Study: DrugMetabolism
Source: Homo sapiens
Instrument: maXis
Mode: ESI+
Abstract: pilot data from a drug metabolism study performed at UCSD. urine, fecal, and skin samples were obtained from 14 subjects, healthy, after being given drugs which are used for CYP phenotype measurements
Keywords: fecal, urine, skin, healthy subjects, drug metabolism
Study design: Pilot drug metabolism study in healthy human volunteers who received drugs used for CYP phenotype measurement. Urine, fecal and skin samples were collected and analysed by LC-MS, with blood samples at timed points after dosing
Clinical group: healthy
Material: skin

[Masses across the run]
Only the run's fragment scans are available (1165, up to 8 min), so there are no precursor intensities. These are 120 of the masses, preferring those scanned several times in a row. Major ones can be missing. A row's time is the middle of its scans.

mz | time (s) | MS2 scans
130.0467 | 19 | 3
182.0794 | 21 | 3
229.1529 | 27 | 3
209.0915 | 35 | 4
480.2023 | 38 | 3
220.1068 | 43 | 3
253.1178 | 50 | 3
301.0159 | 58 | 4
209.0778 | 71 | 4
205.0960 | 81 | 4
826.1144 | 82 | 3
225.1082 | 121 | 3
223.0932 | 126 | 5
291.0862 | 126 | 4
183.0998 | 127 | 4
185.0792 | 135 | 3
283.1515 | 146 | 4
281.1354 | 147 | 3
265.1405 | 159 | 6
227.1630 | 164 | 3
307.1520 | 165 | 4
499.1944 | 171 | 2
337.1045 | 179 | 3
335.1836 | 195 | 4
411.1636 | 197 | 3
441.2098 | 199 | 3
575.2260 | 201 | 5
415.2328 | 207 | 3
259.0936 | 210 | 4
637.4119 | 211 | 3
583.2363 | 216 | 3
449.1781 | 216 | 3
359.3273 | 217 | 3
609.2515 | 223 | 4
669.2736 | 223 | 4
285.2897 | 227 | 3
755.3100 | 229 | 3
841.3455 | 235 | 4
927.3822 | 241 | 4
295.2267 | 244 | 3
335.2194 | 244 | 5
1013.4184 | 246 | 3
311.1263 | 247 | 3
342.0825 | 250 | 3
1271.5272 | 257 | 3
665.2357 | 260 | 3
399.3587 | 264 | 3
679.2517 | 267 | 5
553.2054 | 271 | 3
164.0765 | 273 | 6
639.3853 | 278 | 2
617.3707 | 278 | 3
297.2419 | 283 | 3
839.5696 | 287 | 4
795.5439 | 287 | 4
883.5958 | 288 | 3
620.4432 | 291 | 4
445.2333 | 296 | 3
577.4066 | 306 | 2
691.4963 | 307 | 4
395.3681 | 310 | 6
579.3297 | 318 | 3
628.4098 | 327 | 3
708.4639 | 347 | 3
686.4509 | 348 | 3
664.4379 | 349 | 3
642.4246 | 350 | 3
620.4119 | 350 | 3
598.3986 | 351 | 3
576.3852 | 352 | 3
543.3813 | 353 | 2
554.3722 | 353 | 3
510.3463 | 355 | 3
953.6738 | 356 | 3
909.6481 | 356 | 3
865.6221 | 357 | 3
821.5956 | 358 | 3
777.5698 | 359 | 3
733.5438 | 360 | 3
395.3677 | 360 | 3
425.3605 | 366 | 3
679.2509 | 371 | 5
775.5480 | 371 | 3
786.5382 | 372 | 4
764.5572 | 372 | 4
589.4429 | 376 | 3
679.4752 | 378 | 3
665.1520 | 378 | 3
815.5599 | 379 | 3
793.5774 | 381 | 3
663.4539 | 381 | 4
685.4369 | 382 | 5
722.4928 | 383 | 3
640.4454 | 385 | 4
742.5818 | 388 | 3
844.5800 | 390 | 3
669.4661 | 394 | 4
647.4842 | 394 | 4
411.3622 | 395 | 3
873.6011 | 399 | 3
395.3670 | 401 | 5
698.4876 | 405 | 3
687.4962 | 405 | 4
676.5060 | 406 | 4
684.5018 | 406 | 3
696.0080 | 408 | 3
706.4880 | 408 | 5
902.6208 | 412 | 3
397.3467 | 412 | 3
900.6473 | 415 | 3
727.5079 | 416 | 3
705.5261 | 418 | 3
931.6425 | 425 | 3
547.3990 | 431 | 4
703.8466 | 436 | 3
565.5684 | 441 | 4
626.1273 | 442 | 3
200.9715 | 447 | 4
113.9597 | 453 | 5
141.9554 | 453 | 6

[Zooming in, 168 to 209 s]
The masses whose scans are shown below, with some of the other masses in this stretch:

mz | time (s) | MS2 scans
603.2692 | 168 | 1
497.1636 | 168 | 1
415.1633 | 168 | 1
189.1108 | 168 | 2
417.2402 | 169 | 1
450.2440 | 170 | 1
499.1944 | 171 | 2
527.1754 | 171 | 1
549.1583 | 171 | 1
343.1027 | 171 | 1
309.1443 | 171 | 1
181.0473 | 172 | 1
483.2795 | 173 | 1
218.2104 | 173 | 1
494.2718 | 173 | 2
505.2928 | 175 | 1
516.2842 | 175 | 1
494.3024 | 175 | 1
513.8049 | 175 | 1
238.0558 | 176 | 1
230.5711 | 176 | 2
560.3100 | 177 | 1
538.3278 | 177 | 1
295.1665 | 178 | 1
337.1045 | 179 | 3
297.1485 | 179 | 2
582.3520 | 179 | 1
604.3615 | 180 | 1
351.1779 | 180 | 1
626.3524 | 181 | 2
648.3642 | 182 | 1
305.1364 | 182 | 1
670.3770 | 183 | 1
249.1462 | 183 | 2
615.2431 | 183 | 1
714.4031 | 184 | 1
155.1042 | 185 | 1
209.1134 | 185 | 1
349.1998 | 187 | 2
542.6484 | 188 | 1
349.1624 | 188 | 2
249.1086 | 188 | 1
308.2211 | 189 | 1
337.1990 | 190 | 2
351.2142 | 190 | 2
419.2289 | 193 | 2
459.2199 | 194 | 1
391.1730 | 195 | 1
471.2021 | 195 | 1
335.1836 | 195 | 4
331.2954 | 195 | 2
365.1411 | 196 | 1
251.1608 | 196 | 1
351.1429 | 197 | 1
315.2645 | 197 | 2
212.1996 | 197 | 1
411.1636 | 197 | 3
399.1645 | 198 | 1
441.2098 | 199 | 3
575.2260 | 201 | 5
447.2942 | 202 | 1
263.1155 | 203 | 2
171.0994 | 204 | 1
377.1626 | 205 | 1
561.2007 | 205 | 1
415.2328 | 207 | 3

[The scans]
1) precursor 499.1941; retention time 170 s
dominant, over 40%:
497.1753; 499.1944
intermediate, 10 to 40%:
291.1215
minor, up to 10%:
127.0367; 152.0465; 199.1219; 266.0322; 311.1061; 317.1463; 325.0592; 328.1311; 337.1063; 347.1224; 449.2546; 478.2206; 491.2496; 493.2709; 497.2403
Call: Ion formula C25H32NaO9+; adduct and structure open. Another ion of the same compound would help confirm this.

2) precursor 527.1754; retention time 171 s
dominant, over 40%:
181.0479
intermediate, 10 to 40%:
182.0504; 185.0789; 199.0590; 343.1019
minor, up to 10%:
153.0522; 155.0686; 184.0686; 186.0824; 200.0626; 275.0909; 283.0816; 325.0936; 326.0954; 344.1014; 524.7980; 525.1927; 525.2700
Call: [M+H]+ of C24H30O13; a weak lead is COc1cc(C(=O)OCC2OC(Oc3cc(OC)c(OC)c(OC)c3)C(O)C(O)C2O)cc(OC)c1O or something close to it. Class: Tannins.
Structure candidates for C24H30O13 [M+H]+, most likely first:
- COc1cc(C(=O)OCC2OC(Oc3cc(OC)c(OC)c(OC)c3)C(O)C(O)C2O)cc(OC)c1O (12%)
- COc1cc(OC)c(OC2OC(COC(=O)c3cc(OC)c(O)c(OC)c3)C(O)C(O)C2O)c(OC)c1 (in silico) (4%)
- none of these (84%)
Peak assignments:
- 181.0479: C9H9O4+
- 185.0789: C9H13O4+
- 199.0590: C9H11O5+
- 325.0936: C15H17O8+
- 343.1019: C15H19O9+ (C9H12O4 lost)

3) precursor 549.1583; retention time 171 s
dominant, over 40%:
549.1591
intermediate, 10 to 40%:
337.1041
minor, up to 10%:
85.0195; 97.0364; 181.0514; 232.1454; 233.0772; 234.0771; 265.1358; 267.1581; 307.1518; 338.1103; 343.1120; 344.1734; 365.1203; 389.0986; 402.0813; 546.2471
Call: Appears at about the same time as scan 2, and the two masses fit one molecule, C24H30O13, as [M+H]+ there and [M+Na]+ here. That would make the ion C24H30NaO13+.
Peak assignments:
- 233.0772: C11H14NaO4+
- 337.1041: C18H18NaO5+
- 343.1120: C17H20NaO6+
- 549.1591: C24H30NaO13+ precursor

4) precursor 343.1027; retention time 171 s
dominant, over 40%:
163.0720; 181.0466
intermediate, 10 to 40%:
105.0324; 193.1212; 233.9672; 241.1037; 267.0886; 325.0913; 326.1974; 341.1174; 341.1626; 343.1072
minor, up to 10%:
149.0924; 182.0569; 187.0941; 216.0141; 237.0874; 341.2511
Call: Ion formula C15H19O9+; adduct and structure open. A better scan would help confirm this. Some main peaks are unassigned, so the spectrum may be mixed.

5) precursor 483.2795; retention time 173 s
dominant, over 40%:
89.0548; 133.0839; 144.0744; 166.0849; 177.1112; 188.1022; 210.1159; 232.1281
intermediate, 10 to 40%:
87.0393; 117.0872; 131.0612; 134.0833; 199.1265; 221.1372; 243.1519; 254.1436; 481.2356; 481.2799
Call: Small ions: 144.0744 C5H10N3O2+. Formula: undetermined. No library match.

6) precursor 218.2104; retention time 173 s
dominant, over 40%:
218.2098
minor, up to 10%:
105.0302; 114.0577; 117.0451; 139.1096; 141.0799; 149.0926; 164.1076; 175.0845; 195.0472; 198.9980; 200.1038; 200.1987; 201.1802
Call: Tentative composition C12H28NO2+. A better scan would help confirm this.

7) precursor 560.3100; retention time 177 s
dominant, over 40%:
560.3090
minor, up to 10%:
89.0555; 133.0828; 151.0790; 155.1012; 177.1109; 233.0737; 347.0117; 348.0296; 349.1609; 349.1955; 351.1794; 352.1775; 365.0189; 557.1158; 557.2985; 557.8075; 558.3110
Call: Tentative composition C27H46NO11+. A better scan would help confirm this.

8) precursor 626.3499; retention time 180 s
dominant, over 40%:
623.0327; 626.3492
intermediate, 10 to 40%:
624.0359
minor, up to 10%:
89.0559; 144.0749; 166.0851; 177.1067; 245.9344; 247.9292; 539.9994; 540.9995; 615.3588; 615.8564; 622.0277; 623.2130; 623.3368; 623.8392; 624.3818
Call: Tentative composition C32H52NO11+. A better scan would help confirm this. Some main peaks are unassigned, so the spectrum may be mixed.

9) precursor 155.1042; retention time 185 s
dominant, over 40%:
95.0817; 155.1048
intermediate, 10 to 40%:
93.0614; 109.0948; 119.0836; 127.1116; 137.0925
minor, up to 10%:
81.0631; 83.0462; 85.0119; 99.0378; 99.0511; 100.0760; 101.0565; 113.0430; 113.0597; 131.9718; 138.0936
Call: Precursor loses H2O to 137.0925, 2 H2O to 119.0836, C2H4O2 to 95.0817. Formula: undetermined. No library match.

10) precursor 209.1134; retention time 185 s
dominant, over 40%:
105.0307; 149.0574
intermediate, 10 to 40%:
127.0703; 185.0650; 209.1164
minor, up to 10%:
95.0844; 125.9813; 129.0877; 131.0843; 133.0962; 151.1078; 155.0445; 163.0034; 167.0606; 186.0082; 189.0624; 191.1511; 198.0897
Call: Tentative composition C10H18NaO3+. A better scan would help confirm this.
Structure candidates for C10H18O3 [M+Na]+, most likely first:
- Cyclobutyrol, CCC(C(=O)O)C1(O)CCCCC1 (7%)
- 2-propoxycyclohexane-1-carboxylic acid, CCCOC1CCCCC1C(=O)O (3%)
- none of these (90%)
Peak assignments:
- 105.0307: C5H6NaO+ (C5H12O2 lost)
- 149.0574: C7H10NaO2+ (C3H8O lost)
- 151.1078: C8H16NaO+ (C2H2O2 lost)
- 209.1164: C10H18NaO3+ precursor

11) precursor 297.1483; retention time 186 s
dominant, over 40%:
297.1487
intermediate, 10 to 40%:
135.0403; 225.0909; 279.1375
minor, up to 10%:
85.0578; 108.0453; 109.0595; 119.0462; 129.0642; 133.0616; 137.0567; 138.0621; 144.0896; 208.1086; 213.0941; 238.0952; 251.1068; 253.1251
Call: Tentative composition C19H21O3+. A better scan would help confirm this.

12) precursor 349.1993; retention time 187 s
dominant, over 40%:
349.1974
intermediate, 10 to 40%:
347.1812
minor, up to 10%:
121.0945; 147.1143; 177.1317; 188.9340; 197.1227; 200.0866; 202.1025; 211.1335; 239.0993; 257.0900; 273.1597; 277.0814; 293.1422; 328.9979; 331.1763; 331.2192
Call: Tentative composition C20H29O5+. A better scan would help confirm this.

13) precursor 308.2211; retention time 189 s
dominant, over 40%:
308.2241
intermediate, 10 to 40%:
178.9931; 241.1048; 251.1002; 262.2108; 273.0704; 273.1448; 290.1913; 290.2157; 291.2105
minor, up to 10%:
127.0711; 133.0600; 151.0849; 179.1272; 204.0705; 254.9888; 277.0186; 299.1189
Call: Tentative composition C18H30NO3+. A better scan would help confirm this.

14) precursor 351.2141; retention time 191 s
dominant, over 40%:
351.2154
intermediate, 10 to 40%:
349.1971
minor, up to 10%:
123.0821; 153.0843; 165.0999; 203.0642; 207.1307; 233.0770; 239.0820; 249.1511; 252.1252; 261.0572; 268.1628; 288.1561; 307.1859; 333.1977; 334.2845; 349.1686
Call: Tentative composition C18H32NaO5+. A better scan would help confirm this.

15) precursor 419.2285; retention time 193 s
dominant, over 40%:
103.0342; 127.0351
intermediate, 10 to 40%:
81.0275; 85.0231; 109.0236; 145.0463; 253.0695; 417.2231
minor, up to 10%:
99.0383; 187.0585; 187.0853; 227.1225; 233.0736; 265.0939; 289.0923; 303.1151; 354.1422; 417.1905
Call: Tentative composition C20H35O9+. A better scan would help confirm this. Some main peaks are unassigned, so the spectrum may be mixed.

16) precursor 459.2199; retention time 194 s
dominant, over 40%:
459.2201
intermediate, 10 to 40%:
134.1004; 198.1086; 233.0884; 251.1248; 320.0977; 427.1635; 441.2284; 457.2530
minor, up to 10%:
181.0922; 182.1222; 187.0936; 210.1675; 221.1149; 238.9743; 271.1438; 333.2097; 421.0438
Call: Ion formula C20H36NaO10+; adduct and structure open. A better scan would help confirm this.

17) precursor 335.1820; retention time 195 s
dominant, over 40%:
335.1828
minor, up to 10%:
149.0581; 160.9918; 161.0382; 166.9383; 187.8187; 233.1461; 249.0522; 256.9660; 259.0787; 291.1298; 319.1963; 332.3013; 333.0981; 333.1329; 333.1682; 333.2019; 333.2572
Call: Tentative composition C17H28NaO5+. Another ion of the same compound would help confirm this.

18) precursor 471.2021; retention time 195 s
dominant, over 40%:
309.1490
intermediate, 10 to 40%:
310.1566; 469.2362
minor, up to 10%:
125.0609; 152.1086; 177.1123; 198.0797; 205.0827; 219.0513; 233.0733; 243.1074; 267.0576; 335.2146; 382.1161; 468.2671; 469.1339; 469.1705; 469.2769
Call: Tentative composition C26H31O8+.
Peak assignments:
- 177.1123: C8H17O4+
- 243.1074: C8H19O8+
- 309.1490: C20H21O3+ (C6H10O5 lost)

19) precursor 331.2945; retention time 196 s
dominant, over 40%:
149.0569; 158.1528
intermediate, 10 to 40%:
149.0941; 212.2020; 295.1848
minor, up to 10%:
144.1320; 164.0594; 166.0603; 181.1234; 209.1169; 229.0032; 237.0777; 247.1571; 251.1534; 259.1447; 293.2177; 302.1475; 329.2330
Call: Ion formula C18H39N2O3+; adduct and structure open. A better scan would help confirm this. Some main peaks are unassigned, so the spectrum may be mixed.

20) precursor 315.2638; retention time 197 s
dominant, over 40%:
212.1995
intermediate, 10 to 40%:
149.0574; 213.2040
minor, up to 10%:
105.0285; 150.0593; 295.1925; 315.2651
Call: [M+H]+ of C17H34N2O3; best candidate, uncertain: 2-[3-(decanoylamino)propyl-dimethylazaniumyl]acetate, CCCCCCCCCC(=O)NCCC[N+](C)(C)CC(=O)[O-].
Structure candidates for C17H34N2O3 [M+H]+, most likely first:
- 2-[3-(decanoylamino)propyl-dimethylazaniumyl]acetate, CCCCCCCCCC(=O)NCCC[N+](C)(C)CC(=O)[O-] (51%)
- none of these (49%)
Peak assignments:
- 149.0574: C9H9O2+
- 212.1995: C13H26NO+ (C4H9NO2 lost)
- 315.2651: C17H35N2O3+ precursor

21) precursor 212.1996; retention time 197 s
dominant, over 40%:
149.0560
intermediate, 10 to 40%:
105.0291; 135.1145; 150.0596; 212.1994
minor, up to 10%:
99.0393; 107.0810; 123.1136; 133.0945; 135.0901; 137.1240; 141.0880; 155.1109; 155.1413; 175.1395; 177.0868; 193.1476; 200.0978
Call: Tentative composition C13H26NO+. May be an in-source fragment. Some main peaks are unassigned, so the spectrum may be mixed.

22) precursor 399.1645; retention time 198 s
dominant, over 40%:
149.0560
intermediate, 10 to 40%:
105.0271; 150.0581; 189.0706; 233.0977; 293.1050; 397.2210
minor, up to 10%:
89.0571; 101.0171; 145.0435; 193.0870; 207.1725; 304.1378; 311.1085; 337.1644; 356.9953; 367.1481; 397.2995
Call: Ion formula C19H27O9+; adduct and structure open. A better scan would help confirm this. Some main peaks are unassigned, so the spectrum may be mixed.

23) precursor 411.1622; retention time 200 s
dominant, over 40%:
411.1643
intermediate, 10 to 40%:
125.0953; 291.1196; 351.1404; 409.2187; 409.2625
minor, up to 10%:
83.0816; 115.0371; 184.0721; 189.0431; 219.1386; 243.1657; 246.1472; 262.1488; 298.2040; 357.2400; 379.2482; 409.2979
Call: Tentative composition C18H28NaO9+.

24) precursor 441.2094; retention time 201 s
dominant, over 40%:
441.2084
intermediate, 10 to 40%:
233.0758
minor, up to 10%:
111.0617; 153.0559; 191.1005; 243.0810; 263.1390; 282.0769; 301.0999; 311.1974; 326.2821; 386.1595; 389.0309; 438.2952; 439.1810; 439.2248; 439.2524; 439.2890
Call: Ion formula C20H34NaO9+; adduct and structure open. A better scan would help confirm this.

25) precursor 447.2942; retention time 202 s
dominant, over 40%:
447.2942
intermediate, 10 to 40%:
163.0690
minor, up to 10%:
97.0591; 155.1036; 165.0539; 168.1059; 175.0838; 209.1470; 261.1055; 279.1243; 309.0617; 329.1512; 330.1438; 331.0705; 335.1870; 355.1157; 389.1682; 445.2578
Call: Tentative composition C21H44NaO8+. Another ion of the same compound would help confirm this.

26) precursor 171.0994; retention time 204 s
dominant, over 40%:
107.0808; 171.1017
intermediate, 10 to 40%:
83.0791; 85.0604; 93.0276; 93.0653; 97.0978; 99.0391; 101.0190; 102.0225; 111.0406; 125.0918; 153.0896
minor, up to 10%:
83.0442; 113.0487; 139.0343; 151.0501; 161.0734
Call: Ion formula C9H15O3+; adduct and structure open. A better scan would help confirm this. Some main peaks are unassigned, so the spectrum may be mixed.

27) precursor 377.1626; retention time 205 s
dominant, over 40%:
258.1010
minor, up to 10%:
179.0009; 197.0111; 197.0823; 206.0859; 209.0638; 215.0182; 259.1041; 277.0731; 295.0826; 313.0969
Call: Candidate ion formulas, none certain: C18H25N4O3S+, score 0.15. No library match.

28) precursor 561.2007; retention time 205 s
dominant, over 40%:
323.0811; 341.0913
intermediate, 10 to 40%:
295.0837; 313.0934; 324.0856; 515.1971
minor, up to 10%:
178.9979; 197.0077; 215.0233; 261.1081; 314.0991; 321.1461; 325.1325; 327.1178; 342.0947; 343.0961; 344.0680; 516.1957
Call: Tentative composition C29H29F4N2O5+. A better scan would help confirm this.
Peak assignments:
- 515.1971: C28H27F4N2O3+ (CH2O2 lost)
- 516.1957: C28H29F3NO5+ (CFN lost)

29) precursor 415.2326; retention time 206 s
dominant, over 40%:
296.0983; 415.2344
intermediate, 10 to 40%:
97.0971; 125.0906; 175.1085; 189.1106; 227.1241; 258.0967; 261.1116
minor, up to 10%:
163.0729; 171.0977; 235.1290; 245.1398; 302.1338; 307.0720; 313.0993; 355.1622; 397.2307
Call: Ion formula C21H35O8+; adduct and structure open. A better scan would help confirm this. Some main peaks are unassigned, so the spectrum may be mixed.

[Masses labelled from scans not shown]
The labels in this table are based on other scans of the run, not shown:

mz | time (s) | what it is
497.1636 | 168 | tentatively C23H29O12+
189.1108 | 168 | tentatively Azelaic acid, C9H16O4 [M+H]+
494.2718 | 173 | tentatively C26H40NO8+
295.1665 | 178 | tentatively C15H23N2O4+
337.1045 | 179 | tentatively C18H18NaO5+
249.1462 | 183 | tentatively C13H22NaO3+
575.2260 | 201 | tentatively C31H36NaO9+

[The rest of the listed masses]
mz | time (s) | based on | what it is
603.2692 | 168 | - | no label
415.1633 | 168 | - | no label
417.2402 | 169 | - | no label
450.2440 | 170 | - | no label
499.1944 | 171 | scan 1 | probably C25H32NaO9+
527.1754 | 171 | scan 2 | tentatively COc1cc(C(=O)OCC2OC(Oc3cc(OC)c(OC)c(OC)c3)C(O)C(O)C2O)cc(OC)c1O or an isomer, C24H30O13 [M+H]+
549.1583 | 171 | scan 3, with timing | probably [M+Na]+ of the molecule that gives 527.1754 (C24H30O13)
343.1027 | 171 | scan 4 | probably C15H19O9+ (the spectrum may be mixed)
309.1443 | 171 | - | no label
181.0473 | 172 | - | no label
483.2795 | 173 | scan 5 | no label
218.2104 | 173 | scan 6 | tentatively C12H28NO2+
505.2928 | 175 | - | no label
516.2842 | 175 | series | likely a PEG-type polymer or detergent, one of a series with steps of C2H4O
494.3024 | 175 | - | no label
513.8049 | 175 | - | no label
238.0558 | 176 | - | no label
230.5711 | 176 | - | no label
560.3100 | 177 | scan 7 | tentatively C27H46NO11+, in a PEG-type series, so probably a contaminant
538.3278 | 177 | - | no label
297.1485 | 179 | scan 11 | tentatively C19H21O3+
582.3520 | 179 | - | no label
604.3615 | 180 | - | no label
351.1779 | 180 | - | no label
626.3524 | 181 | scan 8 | tentatively C32H52NO11+ (the spectrum may be mixed), in a PEG-type series, so probably a contaminant
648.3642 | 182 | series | likely a PEG-type polymer or detergent, one of a series with steps of C2H4O
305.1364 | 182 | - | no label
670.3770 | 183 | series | likely a PEG-type polymer or detergent, one of a series with steps of C2H4O
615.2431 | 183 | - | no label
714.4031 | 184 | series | likely a PEG-type polymer or detergent, one of a series with steps of C2H4O
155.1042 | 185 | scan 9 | no label
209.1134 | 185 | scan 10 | tentatively C10H18NaO3+
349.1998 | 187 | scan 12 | tentatively C20H29O5+
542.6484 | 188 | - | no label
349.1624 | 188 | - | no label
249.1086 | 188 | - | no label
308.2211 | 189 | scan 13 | tentatively C18H30NO3+
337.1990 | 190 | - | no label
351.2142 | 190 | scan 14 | tentatively C18H32NaO5+
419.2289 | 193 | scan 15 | tentatively C20H35O9+ (the spectrum may be mixed)
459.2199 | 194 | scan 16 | probably C20H36NaO10+
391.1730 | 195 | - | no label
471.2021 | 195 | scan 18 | tentatively C26H31O8+
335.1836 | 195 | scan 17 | tentatively C17H28NaO5+
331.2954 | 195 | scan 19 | probably C18H39N2O3+ (the spectrum may be mixed)
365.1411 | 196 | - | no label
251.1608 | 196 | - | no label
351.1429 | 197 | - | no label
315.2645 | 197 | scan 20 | tentatively 2-[3-(decanoylamino)propyl-dimethylazaniumyl]acetate, C17H34N2O3 [M+H]+, usually a lab contaminant
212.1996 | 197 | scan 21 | tentatively C13H26NO+ (the spectrum may be mixed)
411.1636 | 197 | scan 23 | tentatively C18H28NaO9+
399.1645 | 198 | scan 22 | probably C19H27O9+ (the spectrum may be mixed)
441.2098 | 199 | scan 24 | probably C20H34NaO9+
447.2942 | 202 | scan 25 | tentatively C21H44NaO8+
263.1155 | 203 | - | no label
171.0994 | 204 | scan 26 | probably C9H15O3+ (the spectrum may be mixed)
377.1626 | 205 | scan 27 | no label
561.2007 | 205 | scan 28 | tentatively C29H29F4N2O5+
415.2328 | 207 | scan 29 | probably C21H35O8+ (the spectrum may be mixed)

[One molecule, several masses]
- At 171 s, 2 masses probably come from one molecule, tentatively COc1cc(C(=O)OCC2OC(Oc3cc(OC)c(OC)c(OC)c3)C(O)C(O)C2O)cc(OC)c1O or an isomer (C24H30O13): 527.1754 [M+H]+ and 549.1583 [M+Na]+.